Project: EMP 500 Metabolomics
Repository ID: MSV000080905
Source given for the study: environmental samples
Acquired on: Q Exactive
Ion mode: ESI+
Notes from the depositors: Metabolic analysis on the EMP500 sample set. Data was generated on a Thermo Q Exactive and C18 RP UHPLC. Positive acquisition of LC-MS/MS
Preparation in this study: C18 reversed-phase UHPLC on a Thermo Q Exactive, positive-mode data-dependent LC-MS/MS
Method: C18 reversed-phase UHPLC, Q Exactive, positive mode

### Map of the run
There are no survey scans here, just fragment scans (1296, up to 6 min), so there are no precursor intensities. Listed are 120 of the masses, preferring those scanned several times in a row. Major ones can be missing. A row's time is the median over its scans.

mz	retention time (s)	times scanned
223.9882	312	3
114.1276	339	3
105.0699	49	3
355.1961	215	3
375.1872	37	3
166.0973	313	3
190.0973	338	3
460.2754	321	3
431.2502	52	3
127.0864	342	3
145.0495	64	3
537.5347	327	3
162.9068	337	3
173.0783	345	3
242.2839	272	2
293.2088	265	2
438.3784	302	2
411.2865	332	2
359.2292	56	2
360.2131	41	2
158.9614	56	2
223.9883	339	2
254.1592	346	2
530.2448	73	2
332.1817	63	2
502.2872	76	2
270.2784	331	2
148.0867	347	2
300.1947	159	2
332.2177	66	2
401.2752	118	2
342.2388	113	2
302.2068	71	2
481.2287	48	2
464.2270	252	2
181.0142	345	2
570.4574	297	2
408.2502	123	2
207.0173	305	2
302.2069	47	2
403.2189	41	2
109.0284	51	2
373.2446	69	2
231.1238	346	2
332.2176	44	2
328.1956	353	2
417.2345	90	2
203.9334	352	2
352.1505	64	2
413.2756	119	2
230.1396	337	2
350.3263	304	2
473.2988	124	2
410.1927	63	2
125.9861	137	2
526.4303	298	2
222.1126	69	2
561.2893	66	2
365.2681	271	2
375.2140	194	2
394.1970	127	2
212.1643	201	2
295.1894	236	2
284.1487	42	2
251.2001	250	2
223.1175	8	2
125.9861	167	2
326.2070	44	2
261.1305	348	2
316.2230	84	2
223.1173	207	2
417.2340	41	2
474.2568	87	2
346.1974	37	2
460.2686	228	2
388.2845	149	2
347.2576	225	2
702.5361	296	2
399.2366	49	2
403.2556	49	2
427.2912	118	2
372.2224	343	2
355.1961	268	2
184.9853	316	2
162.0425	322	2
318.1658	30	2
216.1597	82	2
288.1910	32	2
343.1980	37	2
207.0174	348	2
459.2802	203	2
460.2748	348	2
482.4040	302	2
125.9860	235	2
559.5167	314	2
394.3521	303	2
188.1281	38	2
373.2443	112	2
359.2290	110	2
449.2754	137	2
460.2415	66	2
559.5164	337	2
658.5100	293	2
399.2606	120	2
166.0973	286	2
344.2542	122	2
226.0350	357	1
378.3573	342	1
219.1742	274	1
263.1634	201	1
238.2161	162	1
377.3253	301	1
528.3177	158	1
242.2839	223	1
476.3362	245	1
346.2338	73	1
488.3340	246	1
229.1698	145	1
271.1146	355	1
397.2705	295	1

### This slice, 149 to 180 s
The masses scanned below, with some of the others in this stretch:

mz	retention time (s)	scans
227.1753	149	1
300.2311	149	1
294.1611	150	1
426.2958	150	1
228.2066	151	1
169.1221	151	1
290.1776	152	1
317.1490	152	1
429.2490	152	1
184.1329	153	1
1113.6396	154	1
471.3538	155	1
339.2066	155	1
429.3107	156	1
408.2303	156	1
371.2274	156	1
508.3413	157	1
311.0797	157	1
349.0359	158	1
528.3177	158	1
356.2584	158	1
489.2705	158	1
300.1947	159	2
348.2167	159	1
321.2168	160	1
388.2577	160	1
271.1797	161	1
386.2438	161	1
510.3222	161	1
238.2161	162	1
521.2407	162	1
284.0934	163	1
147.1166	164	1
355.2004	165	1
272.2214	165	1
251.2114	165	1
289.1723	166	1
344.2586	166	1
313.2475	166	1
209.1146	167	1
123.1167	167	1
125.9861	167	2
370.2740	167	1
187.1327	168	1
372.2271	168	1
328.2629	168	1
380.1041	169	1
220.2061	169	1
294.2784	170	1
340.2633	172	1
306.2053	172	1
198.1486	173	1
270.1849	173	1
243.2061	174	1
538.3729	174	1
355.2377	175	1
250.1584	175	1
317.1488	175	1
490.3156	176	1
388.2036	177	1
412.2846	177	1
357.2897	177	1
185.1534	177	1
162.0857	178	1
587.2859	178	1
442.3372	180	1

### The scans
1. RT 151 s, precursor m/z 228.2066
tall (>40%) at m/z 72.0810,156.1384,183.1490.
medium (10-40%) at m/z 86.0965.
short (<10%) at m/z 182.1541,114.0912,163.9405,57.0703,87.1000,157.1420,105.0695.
The ion is C12H26N3O+. A better scan would help confirm this. Confidence 0.94.
Peak formulas, by exact mass: 72.0810: C4H10N+ | 86.0965: C5H12N+ | 114.0912: C6H12NO+ | 156.1384: C9H18NO+ (loss of C3H8N2) | 182.1541: C11H20NO+ (loss of CH6N2) | 183.1490: C10H19N2O+ (loss of C2H7N)

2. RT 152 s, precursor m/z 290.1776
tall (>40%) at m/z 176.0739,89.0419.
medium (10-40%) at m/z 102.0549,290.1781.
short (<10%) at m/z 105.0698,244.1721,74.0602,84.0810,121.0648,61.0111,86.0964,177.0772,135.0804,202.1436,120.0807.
Formula C14H27NO3S ([M+H]+), rings plus double bonds: 2. No structure assigned.
Peak formulas, by exact mass: 89.0419: C4H9S+ | 102.0549: C4H8NO2+ | 105.0698: C8H9+ | 176.0739: C7H14NO2S+ | 244.1721: C13H26NOS+ (loss of CH2O2) | 290.1781: C14H28NO3S+ precursor

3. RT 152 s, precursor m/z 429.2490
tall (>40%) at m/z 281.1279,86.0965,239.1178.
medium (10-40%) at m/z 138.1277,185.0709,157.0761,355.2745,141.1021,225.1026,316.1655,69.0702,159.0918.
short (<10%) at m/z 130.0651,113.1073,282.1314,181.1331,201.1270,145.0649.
Best ion formula, uncertain: C23H33N4O4+. Confidence 0.51.
Peak formulas, by exact mass: 69.0702: C5H9+ | 86.0965: C5H12N+ | 113.1073: C6H13N2+ | 130.0651: C9H8N+ | 138.1277: C9H16N+ | 141.1021: C7H13N2O+ | 145.0649: C10H9O+ | 157.0761: C10H9N2+ | 159.0918: C10H11N2+ | 181.1331: C10H17N2O+ | 185.0709: C11H9N2O+ | 201.1270: C14H17O+ | 225.1026: C14H13N2O+ | 239.1178: C15H15N2O+ | 281.1279: C17H17N2O2+ | 316.1655: C17H22N3O3+

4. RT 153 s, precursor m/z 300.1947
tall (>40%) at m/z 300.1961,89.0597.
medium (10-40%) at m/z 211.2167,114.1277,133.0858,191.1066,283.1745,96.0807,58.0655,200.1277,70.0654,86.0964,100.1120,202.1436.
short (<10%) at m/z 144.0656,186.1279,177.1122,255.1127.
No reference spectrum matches. No formula scored well. Fragments with one fitting formula: 114.1277 C7H16N+, 100.1120 C6H14N+, 96.0807 C6H10N+, 89.0597 C4H9O2+, 86.0964 C5H12N+, 70.0654 C4H8N+, 58.0655 C3H8N+. Possible markers: 89.0597 (polyethylene glycol unit), 86.0964 (leucine or isoleucine immonium), 70.0654 (proline immonium).

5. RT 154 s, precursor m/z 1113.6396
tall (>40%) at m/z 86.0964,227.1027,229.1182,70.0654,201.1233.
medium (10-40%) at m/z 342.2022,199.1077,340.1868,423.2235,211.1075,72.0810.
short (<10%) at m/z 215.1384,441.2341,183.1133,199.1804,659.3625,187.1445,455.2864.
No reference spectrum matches. No formula scored well. Fragments with one fitting formula: 86.0964 C5H12N+, 72.0810 C4H10N+, 70.0654 C4H8N+. Possible markers: 86.0964 (leucine or isoleucine immonium), 70.0654 (proline immonium).

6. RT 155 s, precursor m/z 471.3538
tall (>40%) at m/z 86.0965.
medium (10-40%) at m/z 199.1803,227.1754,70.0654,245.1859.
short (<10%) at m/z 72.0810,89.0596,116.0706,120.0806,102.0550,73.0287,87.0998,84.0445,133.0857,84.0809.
The ion is C24H47N4O5+. Confidence 0.99.
Peak formulas, by exact mass: 70.0654: C4H8N+ | 72.0810: C4H10N+ | 73.0287: C3H5O2+ | 86.0965: C5H12N+ | 102.0550: C4H8NO2+ | 116.0706: C5H10NO2+ | 120.0806: C8H10N+ | 199.1803: C11H23N2O+ | 227.1754: C12H23N2O2+ | 245.1859: C12H25N2O3+

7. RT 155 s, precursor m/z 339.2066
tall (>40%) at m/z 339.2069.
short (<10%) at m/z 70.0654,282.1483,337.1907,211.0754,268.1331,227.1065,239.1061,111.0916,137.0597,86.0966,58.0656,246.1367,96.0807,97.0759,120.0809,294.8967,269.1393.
C21H27N2O2+; most likely C21H26N2O2 as [M+H]+. No structure assigned. Confidence 0.75.
Peak formulas, by exact mass: 58.0656: C3H8N+ | 70.0654: C4H8N+ | 86.0966: C5H12N+ | 96.0807: C6H10N+ | 97.0759: C5H9N2+ | 111.0916: C6H11N2+ | 120.0809: C8H10N+ | 137.0597: C8H9O2+ | 211.0754: C14H11O2+ | 227.1065: C15H15O2+ | 239.1061: C16H15O2+ | 246.1367: C14H18N2O2+• | 268.1331: C17H18NO2+ (loss of C4H9N) | 282.1483: C18H20NO2+ (loss of C3H7N) | 339.2069: C21H27N2O2+ precursor

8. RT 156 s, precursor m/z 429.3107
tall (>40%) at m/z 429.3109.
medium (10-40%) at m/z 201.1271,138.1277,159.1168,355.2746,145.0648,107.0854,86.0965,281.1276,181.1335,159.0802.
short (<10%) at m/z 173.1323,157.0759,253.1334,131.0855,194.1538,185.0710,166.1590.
The ion is C26H41N2O3+. Confidence 0.96.
Peak formulas, by exact mass: 86.0965: C5H12N+ | 107.0854: C8H11+ | 131.0855: C10H11+ | 138.1277: C9H16N+ | 145.0648: C10H9O+ | 157.0759: C10H9N2+ | 159.0802: C11H11O+ | 159.1168: C12H15+ | 166.1590: C11H20N+ | 173.1323: C13H17+ | 181.1335: C10H17N2O+ | 185.0710: C11H9N2O+ | 194.1538: C12H20NO+ | 201.1271: C14H17O+ | 355.2746: C23H35N2O+ (loss of C3H6O2) | 429.3109: C26H41N2O3+ precursor

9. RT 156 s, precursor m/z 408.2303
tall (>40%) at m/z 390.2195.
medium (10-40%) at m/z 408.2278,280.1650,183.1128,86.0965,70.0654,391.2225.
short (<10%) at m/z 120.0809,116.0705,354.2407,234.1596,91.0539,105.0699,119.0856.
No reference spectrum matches. Candidate ion formulas, none certain: C21H34N3O3S+ 0.20. Neutral losses: H2O to 390.2195. Fragments with one fitting formula: 120.0809 C8H10N+, 116.0705 C5H10NO2+, 86.0965 C5H12N+, 70.0654 C4H8N+. Possible markers: 86.0965 (leucine or isoleucine immonium).

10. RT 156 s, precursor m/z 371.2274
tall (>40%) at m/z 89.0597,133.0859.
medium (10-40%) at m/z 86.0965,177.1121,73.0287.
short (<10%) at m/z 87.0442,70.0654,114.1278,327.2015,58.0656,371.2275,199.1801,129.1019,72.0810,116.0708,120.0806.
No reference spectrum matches. Candidate ion formulas, none certain: C17H31N4O5+ 0.09. Fragments with one fitting formula: 133.0859 C6H13O3+, 114.1278 C7H16N+, 89.0597 C4H9O2+, 87.0442 C4H7O2+, 86.0965 C5H12N+, 73.0287 C3H5O2+, 70.0654 C4H8N+. Possible markers: 133.0859 (polyethylene glycol unit), 89.0597 (polyethylene glycol unit), 86.0965 (leucine or isoleucine immonium).

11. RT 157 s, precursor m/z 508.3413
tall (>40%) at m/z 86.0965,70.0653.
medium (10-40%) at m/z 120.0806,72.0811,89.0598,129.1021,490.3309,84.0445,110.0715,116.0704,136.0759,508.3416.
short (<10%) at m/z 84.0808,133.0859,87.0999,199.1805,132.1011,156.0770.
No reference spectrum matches. No formula scored well. Neutral losses: H2O to 490.3309. Fragments with one fitting formula: 136.0759 C8H10NO+, 133.0859 C6H13O3+, 129.1021 C6H13N2O+, 120.0806 C8H10N+, 116.0704 C5H10NO2+, 110.0715 C5H8N3+, 89.0598 C4H9O2+, 86.0965 C5H12N+, 84.0808 C5H10N+, 84.0445 C4H6NO+, 72.0811 C4H10N+, 70.0653 C4H8N+. Possible markers: 120.0806 (phenylalanine immonium), 89.0598 (polyethylene glycol unit), 86.0965 (leucine or isoleucine immonium).

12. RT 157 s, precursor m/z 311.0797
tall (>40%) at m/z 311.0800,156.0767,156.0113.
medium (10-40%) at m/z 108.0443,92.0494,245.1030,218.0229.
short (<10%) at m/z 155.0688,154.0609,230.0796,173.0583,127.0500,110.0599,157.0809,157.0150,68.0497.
[M+H]+, C12H14N4O4S, O(C)c1nc(NS(=O)(=O)c2ccc(N)cc2)cc(OC)n1, Sulfadimethoxine [level 2] The spectrum does not separate it from Sulfadoxine (COc1ncnc(NS(=O)(=O)c2ccc(N)cc2)c1OC). (Benzenoids / Benzene and substituted derivatives).
Peak formulas, by exact mass: 92.0494: C6H6N+ | 108.0443: C6H6NO+ | 110.0599: C6H8NO+ | 127.0500: C5H7N2O2+ | 154.0609: C6H8N3O2+ | 156.0113: C6H6NO2S+ | 156.0767: C6H10N3O2+ | 218.0229: C6H8N3O4S+ (loss of C6H7N) | 245.1030: C12H13N4O2+ (loss of H2O2S) | 311.0800: C12H15N4O4S+ precursor

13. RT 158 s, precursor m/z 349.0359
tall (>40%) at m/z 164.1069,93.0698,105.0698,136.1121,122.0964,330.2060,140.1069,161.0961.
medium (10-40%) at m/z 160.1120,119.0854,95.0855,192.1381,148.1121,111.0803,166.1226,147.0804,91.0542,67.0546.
Elutes with scan 12, and together they fit one molecule, C12H14N4O4S, as [M+H]+ there and [M+K]+ here. [M+K]+ of C12H14N4O4S; best candidate, uncertain: Sulfadimethoxine, COc1cc(NS(=O)(=O)c2ccc(N)cc2)nc(OC)n1. Confidence 0.70. Class: Benzene and substituted derivatives. Another ion of the same compound would help confirm this.
Peak formulas, by exact mass: 67.0546: C5H7+ | 91.0542: C7H7+ | 93.0698: C7H9+ | 95.0855: C7H11+ | 105.0698: C8H9+ | 111.0803: C7H11O+ | 119.0854: C9H11+ | 122.0964: C8H12N+ | 136.1121: C9H14N+ | 147.0804: C10H11O+ | 148.1121: C10H14N+ | 160.1120: C11H14N+ | 164.1069: C10H14NO+

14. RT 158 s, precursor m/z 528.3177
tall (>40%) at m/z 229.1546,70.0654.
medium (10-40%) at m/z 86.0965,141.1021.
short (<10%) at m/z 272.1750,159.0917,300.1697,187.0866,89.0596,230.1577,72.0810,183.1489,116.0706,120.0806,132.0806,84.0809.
C28H42N5O5+; most likely C28H41N5O5 as [M+H]+. No structure assigned. Confidence 0.98.
Peak formulas, by exact mass: 70.0654: C4H8N+ | 72.0810: C4H10N+ | 86.0965: C5H12N+ | 141.1021: C7H13N2O+ | 159.0917: C10H11N2+ | 187.0866: C11H11N2O+ | 229.1546: C11H21N2O3+ | 272.1750: C16H22N3O+ | 300.1697: C17H22N3O2+

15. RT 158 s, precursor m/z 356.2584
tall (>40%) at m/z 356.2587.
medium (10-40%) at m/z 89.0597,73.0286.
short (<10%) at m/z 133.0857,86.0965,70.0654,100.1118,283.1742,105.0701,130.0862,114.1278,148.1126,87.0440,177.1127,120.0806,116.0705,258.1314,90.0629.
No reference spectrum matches. No formula scored well. Fragments with one fitting formula: 148.1126 C10H14N+, 133.0857 C6H13O3+, 130.0862 C6H12NO2+, 120.0806 C8H10N+, 116.0705 C5H10NO2+, 114.1278 C7H16N+, 105.0701 C8H9+, 100.1118 C6H14N+, 89.0597 C4H9O2+, 87.0440 C4H7O2+, 86.0965 C5H12N+, 73.0286 C3H5O2+, 70.0654 C4H8N+. Possible markers: 133.0857 (polyethylene glycol unit), 89.0597 (polyethylene glycol unit), 86.0965 (leucine or isoleucine immonium).

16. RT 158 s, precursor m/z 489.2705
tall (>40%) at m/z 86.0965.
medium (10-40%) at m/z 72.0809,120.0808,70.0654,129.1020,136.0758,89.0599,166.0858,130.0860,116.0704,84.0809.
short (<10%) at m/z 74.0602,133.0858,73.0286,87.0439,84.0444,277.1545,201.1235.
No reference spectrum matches. Candidate ion formulas, none certain: C25H37N4O6+ 0.31. Fragments with one fitting formula: 136.0758 C8H10NO+, 133.0858 C6H13O3+, 130.0860 C6H12NO2+, 129.1020 C6H13N2O+, 120.0808 C8H10N+, 116.0704 C5H10NO2+, 89.0599 C4H9O2+, 87.0439 C4H7O2+, 86.0965 C5H12N+, 84.0809 C5H10N+, 74.0602 C3H8NO+, 73.0286 C3H5O2+, 72.0809 C4H10N+, 70.0654 C4H8N+. Possible markers: 136.0758 (tyrosine immonium), 120.0808 (phenylalanine immonium), 86.0965 (leucine or isoleucine immonium).

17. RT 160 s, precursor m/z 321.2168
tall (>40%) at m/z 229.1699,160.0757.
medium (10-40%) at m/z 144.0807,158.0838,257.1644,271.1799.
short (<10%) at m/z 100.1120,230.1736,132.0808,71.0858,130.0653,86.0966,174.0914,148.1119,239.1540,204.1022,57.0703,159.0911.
C18H29N2O3+; most likely C18H28N2O3 as [M+H]+. No structure assigned. Confidence 0.74.
Peak formulas, by exact mass: 71.0858: C5H11+ | 86.0966: C5H12N+ | 100.1120: C6H14N+ | 130.0653: C9H8N+ | 132.0808: C9H10N+ | 144.0807: C10H10N+ | 148.1119: C10H14N+ | 158.0838: C10H10N2+• | 160.0757: C10H10NO+ | 174.0914: C11H12NO+ | 204.1022: C12H14NO2+ | 229.1699: C15H21N2+ (loss of C3H8O3) | 239.1540: C16H19N2+ | 257.1644: C16H21N2O+ | 271.1799: C17H23N2O+

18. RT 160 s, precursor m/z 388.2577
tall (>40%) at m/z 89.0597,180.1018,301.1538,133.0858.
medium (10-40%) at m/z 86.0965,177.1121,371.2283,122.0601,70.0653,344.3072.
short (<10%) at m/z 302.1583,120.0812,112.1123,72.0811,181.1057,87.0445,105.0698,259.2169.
C22H34N3O3+; most likely C22H30N2O3 as [M+NH4]+. No structure assigned. Confidence 0.93.
Peak formulas, by exact mass: 70.0653: C4H8N+ | 72.0811: C4H10N+ | 86.0965: C5H12N+ | 87.0445: C4H7O2+ | 105.0698: C8H9+ | 112.1123: C7H14N+ | 120.0812: C8H10N+ | 122.0601: C7H8NO+ | 180.1018: C10H14NO2+ | 301.1538: C17H21N2O3+ (loss of C5H13N)

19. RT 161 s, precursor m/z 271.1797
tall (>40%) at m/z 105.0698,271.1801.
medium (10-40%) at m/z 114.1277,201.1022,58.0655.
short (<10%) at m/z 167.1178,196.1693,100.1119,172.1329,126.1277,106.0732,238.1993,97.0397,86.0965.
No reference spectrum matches. Candidate ion formulas, none certain: C17H23N2O+ 0.87. The first would be C17H22N2O as [M+H]+. Under C17H23N2O+: assigned product ions: 201.1022 C12H13N2O+, 167.1178 C9H15N2O+, 114.1277 C7H16N+, 105.0698 C8H9+, 100.1119 C6H14N+, 58.0655 C3H8N+.

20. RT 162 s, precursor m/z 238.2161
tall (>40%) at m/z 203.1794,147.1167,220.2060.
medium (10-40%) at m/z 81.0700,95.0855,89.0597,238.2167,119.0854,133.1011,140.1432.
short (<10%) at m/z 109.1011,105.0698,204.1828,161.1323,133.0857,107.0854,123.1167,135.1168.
The ion is C15H28NO+. Confidence 1.00. Class: Prenol lipids.
Peak formulas, by exact mass: 81.0700: C6H9+ | 95.0855: C7H11+ | 105.0698: C8H9+ | 107.0854: C8H11+ | 109.1011: C8H13+ | 119.0854: C9H11+ | 123.1167: C9H15+ | 135.1168: C10H15+ | 140.1432: C9H18N+ (loss of C6H10O) | 161.1323: C12H17+ | 203.1794: C15H23+ (loss of H2O + NH3) | 220.2060: C15H26N+ (loss of H2O) | 238.2167: C15H28NO+ precursor

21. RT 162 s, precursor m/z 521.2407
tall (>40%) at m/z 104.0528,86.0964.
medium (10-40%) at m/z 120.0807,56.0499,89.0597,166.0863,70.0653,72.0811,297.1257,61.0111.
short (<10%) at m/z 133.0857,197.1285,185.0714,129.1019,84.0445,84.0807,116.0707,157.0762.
C25H37N4O6S+; most likely C25H36N4O6S as [M+H]+. No structure assigned. Confidence 0.88.
Peak formulas, by exact mass: 56.0499: C3H6N+ | 61.0111: C2H5S+ | 70.0653: C4H8N+ | 72.0811: C4H10N+ | 86.0964: C5H12N+ | 104.0528: C4H10NS+ | 120.0807: C8H10N+ | 129.1019: C6H13N2O+ | 166.0863: C9H12NO2+ | 185.0714: C11H9N2O+ | 197.1285: C10H17N2O2+ | 297.1257: C14H21N2O3S+

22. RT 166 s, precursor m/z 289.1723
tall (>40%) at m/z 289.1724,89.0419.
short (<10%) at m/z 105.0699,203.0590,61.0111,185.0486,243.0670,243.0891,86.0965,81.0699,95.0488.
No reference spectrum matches. Candidate ion formulas, none certain: C17H25N2S+ 0.24. Fragments with one fitting formula: 105.0699 C8H9+.

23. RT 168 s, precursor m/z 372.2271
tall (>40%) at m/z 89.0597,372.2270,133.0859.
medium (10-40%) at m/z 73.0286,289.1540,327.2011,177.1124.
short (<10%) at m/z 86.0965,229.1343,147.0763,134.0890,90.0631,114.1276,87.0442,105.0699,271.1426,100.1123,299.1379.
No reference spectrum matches. Candidate ion formulas, none certain: C17H36NNaO4P+ 0.10. Fragments with one fitting formula: 147.0763 C5H11N2O3+, 133.0859 C6H13O3+, 89.0597 C4H9O2+, 86.0965 C5H12N+, 73.0286 C3H5O2+. Possible markers: 133.0859 (polyethylene glycol unit), 89.0597 (polyethylene glycol unit).

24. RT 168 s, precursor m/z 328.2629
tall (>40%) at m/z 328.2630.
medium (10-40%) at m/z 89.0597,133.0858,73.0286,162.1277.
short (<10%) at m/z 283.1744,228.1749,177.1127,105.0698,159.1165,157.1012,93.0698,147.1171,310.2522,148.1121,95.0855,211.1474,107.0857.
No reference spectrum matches. No formula scored well. Fragments with one fitting formula: 162.1277 C11H16N+, 159.1165 C12H15+, 157.1012 C12H13+, 148.1121 C10H14N+, 147.1171 C11H15+, 107.0857 C8H11+, 105.0698 C8H9+, 95.0855 C7H11+, 93.0698 C7H9+, 89.0597 C4H9O2+, 73.0286 C3H5O2+. Possible markers: 89.0597 (polyethylene glycol unit).

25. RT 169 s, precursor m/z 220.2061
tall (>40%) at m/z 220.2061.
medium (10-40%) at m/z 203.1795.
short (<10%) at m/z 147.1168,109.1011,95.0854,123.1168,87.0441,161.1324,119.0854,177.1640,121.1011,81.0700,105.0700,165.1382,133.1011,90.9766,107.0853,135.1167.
The ion is C15H26N+. Confidence 0.98.
Peak formulas, by exact mass: 81.0700: C6H9+ | 95.0854: C7H11+ | 105.0700: C8H9+ | 107.0853: C8H11+ | 109.1011: C8H13+ | 119.0854: C9H11+ | 121.1011: C9H13+ (loss of C6H13N) | 123.1168: C9H15+ (loss of C6H11N) | 133.1011: C10H13+ (loss of C5H13N) | 135.1167: C10H15+ (loss of C5H11N) | 147.1168: C11H15+ (loss of C4H11N) | 161.1324: C12H17+ (loss of C3H9N) | 177.1640: C13H21+ (loss of C2H5N) | 203.1795: C15H23+ (loss of NH3) | 220.2061: C15H26N+ precursor

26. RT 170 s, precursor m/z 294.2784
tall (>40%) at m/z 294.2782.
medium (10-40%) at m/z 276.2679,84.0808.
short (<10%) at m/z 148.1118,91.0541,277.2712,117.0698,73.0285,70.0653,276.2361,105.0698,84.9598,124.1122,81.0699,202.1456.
C19H36NO+; most likely C19H35NO as [M+H]+. No structure assigned. Confidence 0.90.
Peak formulas, by exact mass: 70.0653: C4H8N+ | 84.0808: C5H10N+ | 91.0541: C7H7+ | 117.0698: C9H9+ | 148.1118: C10H14N+ | 276.2679: C19H34N+ (loss of H2O) | 294.2782: C19H36NO+ precursor
Structure candidates for C19H35NO [M+H]+, most likely first: 1,1-dicyclohexyl-3-pyrrolidin-1-ylpropan-1-ol, OC(CCN1CCCC1)(C1CCCCC1)C1CCCCC1 (0.13) | CCC(O)C(C)CCC(C)C=C1CC(C)C2CCCN2C1 (0.05) | CCCCC(C=C1CN2CCCC2C(C)(O)C1)CCCC (0.05) | CCCC(C)CCC(C)C=C1CN2CCCC2C(C)(O)C1 (in silico) (0.03) | none of these (0.74)

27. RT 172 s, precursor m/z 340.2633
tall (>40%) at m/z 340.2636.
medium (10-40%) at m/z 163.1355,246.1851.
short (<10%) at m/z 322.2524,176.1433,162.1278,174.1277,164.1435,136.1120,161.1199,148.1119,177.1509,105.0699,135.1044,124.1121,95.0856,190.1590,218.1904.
C23H34NO+; most likely C23H33NO as [M+H]+. No structure assigned. Confidence 0.78.
Peak formulas, by exact mass: 95.0856: C7H11+ | 105.0699: C8H9+ | 124.1121: C8H14N+ | 136.1120: C9H14N+ | 148.1119: C10H14N+ | 161.1199: C11H15N+• | 162.1278: C11H16N+ | 163.1355: C11H17N+• | 164.1435: C11H18N+ | 174.1277: C12H16N+ | 176.1433: C12H18N+ | 177.1509: C12H19N+• | 190.1590: C13H20N+ | 218.1904: C15H24N+ | 246.1851: C16H24NO+ (loss of C7H10) | 322.2524: C23H32N+ (loss of H2O) | 340.2636: C23H34NO+ precursor

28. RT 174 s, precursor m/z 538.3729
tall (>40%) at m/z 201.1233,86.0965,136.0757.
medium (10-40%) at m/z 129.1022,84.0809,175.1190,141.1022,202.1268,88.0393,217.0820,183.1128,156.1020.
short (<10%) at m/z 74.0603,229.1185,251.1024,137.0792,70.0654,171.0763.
Best ion formula, uncertain: C30H52NO7+. A better scan would help confirm this.

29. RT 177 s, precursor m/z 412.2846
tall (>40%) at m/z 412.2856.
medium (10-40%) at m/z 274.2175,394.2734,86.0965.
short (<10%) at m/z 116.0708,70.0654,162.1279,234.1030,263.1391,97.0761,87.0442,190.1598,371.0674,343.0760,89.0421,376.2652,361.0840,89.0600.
Best ion formula, uncertain: C26H38NO3+. Confidence 0.83.
Peak formulas, by exact mass: 70.0654: C4H8N+ | 86.0965: C5H12N+ | 87.0442: C4H7O2+ | 116.0708: C5H10NO2+ | 162.1279: C11H16N+ | 190.1598: C13H20N+ | 274.2175: C18H28NO+ | 394.2734: C26H36NO2+ (loss of H2O) | 412.2856: C26H38NO3+ precursor
Structure candidates for C26H37NO3 [M+H]+, most likely first: C=C1CCCC2(C)CC3OC(=O)C(CN(CC)CC(C)(O)c4ccccc4)C3CC12 (0.14) | CCN(CC1C(=O)OC2CC3(C)CCCC(C)=C3CC21)CC(C)(O)c1ccccc1 (0.12) | Dysolenticin J, CC1(C)C(O)CCC2(C)C3CCC4(C)C(C5=CC(=O)NC5=O)CCC4(C)C3=CCC12 (0.09) | none of these (0.65)

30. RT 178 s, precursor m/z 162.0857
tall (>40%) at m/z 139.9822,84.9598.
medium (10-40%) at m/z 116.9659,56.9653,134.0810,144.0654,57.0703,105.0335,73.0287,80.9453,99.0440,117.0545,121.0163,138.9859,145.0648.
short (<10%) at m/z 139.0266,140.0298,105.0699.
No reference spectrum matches. No formula scored well. Fragments with one fitting formula: 134.0810 C5H12NO3+, 117.0545 C5H9O3+, 73.0287 C3H5O2+.

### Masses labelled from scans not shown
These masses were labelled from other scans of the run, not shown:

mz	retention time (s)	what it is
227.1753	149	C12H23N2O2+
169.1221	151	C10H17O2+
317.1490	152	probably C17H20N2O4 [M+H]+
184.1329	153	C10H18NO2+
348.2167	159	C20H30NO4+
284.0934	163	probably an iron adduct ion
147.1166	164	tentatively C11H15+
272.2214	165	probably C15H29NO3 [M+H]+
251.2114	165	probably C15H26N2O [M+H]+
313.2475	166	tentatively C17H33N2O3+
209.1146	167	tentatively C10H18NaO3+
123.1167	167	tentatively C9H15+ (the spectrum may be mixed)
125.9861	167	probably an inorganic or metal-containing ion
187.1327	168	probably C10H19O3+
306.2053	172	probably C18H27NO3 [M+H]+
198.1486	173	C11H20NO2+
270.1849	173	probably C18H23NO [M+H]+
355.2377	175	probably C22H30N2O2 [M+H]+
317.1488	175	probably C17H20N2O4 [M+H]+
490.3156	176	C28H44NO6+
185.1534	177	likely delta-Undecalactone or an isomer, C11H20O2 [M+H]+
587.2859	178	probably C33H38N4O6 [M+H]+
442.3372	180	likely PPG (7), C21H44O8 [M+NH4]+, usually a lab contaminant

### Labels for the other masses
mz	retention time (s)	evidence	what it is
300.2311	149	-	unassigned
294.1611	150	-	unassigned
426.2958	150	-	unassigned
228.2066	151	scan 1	probably C12H26N3O+
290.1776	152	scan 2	probably C14H27NO3S [M+H]+
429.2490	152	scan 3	tentatively C23H33N4O4+
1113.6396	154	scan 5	unassigned
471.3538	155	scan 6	C24H47N4O5+
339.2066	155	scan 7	probably C21H26N2O2 [M+H]+
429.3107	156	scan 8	C26H41N2O3+
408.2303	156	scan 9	unassigned
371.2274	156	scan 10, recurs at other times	unassigned (perhaps background, or a peak's tail)
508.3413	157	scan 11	unassigned
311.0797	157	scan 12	putatively Sulfadimethoxine or an isomer, C12H14N4O4S [M+H]+, often an added standard
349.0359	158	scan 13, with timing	probably [M+K]+ of the molecule that gives 311.0797 (putatively Sulfadimethoxine or an isomer), often an added standard
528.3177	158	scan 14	probably C28H41N5O5 [M+H]+
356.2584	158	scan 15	unassigned
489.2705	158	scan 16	unassigned
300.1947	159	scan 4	unassigned
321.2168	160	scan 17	probably C18H28N2O3 [M+H]+
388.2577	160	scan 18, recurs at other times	probably C22H30N2O3 [M+NH4]+ (perhaps background, or a peak's tail)
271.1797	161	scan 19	unassigned
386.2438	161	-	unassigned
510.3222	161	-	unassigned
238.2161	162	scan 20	C15H28NO+
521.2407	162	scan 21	probably C25H36N4O6S [M+H]+
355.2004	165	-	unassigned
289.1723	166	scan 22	unassigned
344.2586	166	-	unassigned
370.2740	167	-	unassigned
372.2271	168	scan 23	unassigned
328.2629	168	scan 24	unassigned
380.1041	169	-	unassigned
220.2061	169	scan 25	C15H26N+
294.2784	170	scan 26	probably C19H35NO [M+H]+
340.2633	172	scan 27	probably C23H33NO [M+H]+
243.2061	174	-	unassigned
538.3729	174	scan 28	tentatively C30H52NO7+
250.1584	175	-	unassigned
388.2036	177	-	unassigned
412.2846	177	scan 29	tentatively C26H38NO3+
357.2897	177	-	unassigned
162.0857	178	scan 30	unassigned

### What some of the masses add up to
- At 157 s, 2 masses probably come from one molecule, putatively Sulfadimethoxine or an isomer (C12H14N4O4S), often an added standard: 311.0797 [M+H]+ and 349.0359 [M+K]+.